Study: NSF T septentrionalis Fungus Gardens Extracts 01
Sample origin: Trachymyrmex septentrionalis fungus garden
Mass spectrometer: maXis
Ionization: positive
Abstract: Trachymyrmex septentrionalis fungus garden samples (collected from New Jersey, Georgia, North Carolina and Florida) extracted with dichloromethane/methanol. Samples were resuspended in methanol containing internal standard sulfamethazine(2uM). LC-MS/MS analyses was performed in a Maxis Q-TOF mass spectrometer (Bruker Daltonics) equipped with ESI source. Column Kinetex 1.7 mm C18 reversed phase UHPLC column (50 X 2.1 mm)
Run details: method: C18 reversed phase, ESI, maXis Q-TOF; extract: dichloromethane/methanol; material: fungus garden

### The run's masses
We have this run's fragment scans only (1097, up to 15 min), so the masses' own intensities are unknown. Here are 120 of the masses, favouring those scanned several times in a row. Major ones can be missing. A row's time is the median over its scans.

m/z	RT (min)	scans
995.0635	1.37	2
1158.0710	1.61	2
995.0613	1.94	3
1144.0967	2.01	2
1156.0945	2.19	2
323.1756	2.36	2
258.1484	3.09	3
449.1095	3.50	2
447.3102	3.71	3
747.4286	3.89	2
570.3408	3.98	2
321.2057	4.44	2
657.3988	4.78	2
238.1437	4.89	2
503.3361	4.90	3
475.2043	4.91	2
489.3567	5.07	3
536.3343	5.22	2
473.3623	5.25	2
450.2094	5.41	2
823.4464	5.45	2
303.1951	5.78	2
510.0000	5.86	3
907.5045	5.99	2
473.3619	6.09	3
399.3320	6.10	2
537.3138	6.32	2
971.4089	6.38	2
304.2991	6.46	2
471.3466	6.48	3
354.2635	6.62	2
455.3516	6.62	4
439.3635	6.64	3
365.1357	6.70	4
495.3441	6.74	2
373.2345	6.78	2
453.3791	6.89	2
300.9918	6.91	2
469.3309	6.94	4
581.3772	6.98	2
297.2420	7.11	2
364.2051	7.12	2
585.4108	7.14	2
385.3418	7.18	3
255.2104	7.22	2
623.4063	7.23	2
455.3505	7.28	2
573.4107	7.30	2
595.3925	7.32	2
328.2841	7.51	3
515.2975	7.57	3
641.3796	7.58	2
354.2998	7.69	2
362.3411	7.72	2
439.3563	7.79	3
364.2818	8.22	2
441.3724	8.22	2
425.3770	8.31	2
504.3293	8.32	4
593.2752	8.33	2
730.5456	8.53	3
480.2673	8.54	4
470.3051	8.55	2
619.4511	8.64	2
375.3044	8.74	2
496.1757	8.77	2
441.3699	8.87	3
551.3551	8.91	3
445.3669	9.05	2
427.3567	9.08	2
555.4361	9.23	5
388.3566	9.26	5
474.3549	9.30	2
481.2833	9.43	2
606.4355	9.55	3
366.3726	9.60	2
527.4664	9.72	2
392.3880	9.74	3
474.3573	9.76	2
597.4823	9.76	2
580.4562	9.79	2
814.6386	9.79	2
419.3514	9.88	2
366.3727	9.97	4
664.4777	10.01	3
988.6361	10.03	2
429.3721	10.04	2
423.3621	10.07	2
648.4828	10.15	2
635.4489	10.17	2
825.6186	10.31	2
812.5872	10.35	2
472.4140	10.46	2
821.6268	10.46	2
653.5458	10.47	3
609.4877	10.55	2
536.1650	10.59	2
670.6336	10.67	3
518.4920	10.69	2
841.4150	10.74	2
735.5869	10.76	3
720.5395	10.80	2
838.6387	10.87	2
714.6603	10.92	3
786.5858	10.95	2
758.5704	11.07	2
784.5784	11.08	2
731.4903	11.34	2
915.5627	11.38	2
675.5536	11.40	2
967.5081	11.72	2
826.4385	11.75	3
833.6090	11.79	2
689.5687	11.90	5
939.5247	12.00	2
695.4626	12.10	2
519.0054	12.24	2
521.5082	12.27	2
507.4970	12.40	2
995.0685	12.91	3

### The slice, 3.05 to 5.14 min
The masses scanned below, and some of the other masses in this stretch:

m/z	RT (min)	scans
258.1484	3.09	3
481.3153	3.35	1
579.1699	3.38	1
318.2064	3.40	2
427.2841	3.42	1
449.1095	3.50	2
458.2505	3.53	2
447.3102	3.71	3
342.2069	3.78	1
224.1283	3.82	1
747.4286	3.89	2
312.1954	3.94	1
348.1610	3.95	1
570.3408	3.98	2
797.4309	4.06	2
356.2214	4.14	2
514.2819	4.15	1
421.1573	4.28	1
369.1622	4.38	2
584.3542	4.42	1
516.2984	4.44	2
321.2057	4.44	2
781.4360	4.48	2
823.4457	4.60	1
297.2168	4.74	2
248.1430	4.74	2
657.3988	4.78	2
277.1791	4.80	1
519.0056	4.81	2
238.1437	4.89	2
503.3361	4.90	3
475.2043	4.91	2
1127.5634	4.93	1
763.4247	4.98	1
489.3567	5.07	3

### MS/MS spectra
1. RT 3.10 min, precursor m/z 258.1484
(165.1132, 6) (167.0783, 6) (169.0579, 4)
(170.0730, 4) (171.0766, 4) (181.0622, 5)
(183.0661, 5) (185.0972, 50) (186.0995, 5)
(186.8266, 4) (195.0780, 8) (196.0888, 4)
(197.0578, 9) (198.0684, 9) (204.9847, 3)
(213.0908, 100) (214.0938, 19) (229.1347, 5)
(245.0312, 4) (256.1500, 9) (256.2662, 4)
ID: Neutral losses: C2H7N to 213.0908.

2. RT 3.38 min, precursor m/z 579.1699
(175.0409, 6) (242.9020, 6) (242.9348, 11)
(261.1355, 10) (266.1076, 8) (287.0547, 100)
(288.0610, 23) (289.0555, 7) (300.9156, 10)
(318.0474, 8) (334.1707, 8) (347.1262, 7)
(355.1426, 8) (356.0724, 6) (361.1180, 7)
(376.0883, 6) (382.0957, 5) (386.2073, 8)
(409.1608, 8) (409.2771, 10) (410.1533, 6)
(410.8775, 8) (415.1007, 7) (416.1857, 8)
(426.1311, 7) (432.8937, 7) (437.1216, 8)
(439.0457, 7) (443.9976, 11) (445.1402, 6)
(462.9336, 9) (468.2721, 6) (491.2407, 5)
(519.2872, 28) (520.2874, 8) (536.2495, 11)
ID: Ion formula C27H31O14+; adduct and structure open. (p = 0.99). Likely class: Flavonoids.
Annotated peaks: 287.0547 = C15H11O6+ | 289.0555 = C11H13O9+ | 347.1262 = C22H19O4+ | 415.1007 = C21H19O9+ | 437.1216 = C24H21O8+

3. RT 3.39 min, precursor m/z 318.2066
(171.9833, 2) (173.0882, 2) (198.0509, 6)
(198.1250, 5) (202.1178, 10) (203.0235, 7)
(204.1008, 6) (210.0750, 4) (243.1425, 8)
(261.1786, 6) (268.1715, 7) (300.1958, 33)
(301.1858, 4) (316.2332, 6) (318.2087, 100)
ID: Formula candidates: C19H28NO3+ 0.78. If right, neutral C19H27NO3, [M+H]+. Under C19H28NO3+: peaks explained: 300.1958 C19H26NO2+, 204.1008 C12H14NO2+. Neutral losses: H2O to 300.1958.

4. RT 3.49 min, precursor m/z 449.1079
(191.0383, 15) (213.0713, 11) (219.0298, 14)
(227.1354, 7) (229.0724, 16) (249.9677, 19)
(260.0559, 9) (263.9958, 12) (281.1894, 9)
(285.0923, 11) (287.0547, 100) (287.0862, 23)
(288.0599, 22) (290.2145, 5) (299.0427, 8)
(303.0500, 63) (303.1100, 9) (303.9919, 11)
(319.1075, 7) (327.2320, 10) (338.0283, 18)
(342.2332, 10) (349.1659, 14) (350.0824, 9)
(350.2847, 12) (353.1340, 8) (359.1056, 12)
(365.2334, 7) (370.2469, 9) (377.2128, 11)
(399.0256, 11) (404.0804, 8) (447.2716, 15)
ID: Ion formula C21H21O11+; adduct and structure open.

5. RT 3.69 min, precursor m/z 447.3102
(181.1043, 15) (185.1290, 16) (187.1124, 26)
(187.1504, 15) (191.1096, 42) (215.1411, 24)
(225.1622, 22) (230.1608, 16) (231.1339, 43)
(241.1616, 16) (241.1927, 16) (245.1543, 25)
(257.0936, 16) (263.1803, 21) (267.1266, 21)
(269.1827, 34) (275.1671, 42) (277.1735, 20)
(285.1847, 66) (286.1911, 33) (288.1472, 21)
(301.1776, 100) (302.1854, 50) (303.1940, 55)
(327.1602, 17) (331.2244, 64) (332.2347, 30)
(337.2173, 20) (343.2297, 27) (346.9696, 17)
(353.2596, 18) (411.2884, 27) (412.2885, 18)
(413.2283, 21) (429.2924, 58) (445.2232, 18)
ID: Ion formula C27H43O5+; adduct and structure open. Much of the strong signal is not assigned to this ion.

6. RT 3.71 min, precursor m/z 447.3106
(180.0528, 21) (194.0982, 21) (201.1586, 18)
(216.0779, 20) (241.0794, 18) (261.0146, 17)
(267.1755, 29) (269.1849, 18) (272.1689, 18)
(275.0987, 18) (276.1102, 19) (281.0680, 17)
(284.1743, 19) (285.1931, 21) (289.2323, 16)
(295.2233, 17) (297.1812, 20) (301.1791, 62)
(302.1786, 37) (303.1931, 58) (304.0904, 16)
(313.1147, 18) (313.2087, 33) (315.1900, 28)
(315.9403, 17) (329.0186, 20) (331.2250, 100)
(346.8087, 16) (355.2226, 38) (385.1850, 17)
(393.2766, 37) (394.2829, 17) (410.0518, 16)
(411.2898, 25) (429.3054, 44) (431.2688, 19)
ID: Ion formula C27H43O5+; adduct and structure open. Much of the strong signal is not assigned to this ion.

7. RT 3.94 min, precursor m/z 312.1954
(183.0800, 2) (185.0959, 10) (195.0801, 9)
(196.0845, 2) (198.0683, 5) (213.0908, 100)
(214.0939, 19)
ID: Ion formula probably C20H26NO2+. (p = 0.88).
Annotated peaks: 185.0959 = C13H13O+ | 195.0801 = C14H11O+ | 213.0908 = C14H13O2+

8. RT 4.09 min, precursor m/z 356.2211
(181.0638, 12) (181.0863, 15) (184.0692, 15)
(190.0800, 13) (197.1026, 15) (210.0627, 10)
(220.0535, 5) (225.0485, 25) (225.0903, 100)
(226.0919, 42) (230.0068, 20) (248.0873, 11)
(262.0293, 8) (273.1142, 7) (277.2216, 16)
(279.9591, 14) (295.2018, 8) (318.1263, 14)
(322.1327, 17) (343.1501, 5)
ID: Ion formula probably C22H30NO3+. Much of the strong signal is not assigned to this ion.

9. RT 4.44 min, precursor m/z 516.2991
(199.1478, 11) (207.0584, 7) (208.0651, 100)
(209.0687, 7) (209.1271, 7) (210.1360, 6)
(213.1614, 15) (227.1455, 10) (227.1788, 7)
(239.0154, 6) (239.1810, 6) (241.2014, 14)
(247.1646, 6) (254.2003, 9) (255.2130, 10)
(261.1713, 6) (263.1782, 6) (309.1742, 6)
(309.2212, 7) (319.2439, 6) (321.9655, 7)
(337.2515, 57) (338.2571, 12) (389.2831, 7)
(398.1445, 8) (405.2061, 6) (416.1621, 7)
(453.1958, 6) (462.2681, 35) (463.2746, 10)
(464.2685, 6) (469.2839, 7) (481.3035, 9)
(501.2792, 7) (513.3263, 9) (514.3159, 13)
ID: Ion formula C26H46NO7S+; adduct and structure open.

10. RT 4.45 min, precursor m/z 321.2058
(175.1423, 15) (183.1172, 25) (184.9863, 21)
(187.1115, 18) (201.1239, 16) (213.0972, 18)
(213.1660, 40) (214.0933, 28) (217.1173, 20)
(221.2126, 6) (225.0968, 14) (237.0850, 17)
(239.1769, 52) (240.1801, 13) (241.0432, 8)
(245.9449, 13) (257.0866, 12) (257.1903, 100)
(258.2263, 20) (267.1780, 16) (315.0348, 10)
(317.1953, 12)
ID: Ion formula probably C19H29O4+. Much of the strong signal is not assigned to this ion.

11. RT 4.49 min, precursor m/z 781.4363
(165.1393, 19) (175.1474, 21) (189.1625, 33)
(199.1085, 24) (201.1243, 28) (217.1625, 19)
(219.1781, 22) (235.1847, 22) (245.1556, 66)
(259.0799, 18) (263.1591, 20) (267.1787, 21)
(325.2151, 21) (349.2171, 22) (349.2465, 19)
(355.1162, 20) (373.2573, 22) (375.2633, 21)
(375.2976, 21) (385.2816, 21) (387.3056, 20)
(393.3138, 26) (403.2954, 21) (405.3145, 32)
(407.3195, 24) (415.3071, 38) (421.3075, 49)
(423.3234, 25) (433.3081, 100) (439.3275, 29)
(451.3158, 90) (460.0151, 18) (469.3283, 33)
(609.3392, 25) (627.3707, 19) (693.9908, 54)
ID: Ion formula C41H65O14+; adduct and structure open.

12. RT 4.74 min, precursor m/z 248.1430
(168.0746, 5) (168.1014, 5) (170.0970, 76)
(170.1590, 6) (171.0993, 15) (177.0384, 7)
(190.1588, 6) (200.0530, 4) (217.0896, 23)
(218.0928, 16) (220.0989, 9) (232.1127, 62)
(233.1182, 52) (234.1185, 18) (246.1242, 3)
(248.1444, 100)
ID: Ion C18H18N+, likely [M+H]+ of C18H17N; structure open. A better scan would help confirm this. (p = 0.76).
Annotated peaks: 170.0970 = C12H12N+ | 232.1127 = C17H14N+ | 248.1444 = C18H18N+ precursor

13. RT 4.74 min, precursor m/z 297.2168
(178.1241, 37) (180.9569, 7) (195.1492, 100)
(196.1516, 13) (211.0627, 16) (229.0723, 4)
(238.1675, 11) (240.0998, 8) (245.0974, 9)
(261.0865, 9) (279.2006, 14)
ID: Ion C16H29N2O3+, likely [M+H]+ of C16H28N2O3; structure open. A better scan would help confirm this. (p = 0.75).
Annotated peaks: 195.1492 = C11H19N2O+ | 238.1675 = C13H22N2O2+•

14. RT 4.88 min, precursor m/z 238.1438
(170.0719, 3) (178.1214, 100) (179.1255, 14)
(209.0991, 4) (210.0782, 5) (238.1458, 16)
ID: Ion formula C13H20NO3+; adduct and structure open. A better scan would help confirm this.

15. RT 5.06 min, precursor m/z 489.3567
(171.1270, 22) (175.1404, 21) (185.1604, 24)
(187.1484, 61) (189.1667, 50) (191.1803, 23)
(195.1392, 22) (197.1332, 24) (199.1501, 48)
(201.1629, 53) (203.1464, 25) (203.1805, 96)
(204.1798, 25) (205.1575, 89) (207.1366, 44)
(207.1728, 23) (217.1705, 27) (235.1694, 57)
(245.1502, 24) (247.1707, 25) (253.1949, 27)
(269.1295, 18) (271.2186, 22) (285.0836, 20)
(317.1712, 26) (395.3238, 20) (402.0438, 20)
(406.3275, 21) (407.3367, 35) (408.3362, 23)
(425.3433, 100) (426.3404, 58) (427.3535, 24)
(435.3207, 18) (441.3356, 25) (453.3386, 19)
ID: Ion formula C30H49O5+; adduct and structure open.

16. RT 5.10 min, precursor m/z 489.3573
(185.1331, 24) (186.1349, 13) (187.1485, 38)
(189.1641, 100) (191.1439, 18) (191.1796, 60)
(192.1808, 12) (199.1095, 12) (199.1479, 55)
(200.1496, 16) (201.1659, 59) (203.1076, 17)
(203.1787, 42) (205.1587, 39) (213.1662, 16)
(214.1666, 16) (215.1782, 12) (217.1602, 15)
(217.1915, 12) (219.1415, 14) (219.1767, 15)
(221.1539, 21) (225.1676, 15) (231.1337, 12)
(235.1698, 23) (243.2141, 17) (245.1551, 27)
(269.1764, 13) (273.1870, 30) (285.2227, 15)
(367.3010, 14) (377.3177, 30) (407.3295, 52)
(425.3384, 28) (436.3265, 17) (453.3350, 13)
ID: Ion formula C30H49O5+; adduct and structure open.

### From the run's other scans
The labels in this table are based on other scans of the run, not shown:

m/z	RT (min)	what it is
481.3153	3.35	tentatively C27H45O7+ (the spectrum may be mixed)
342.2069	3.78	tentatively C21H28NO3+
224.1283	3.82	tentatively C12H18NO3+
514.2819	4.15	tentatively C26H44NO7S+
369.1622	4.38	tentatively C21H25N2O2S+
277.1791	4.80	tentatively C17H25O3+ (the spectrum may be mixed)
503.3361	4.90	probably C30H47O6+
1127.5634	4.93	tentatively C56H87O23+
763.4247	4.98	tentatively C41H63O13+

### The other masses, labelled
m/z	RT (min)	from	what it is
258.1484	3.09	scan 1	no label
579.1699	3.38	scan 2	C27H31O14+
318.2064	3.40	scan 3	no label
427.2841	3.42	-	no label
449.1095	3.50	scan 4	probably C21H21O11+
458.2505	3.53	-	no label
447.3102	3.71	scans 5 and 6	probably C27H43O5+ (the spectrum may be mixed)
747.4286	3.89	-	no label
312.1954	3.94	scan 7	tentatively C20H26NO2+
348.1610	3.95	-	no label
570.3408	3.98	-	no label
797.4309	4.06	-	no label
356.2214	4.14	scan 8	tentatively C22H30NO3+ (the spectrum may be mixed)
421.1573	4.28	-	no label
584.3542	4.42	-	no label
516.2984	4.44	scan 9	probably C26H46NO7S+
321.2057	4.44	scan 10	tentatively C19H29O4+ (the spectrum may be mixed)
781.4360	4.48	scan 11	probably C41H65O14+
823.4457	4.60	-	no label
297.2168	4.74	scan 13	probably C16H28N2O3 [M+H]+
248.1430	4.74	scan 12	probably C18H17N [M+H]+
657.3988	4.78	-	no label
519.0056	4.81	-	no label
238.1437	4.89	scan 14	probably C13H20NO3+
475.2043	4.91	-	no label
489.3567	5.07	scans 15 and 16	probably C30H49O5+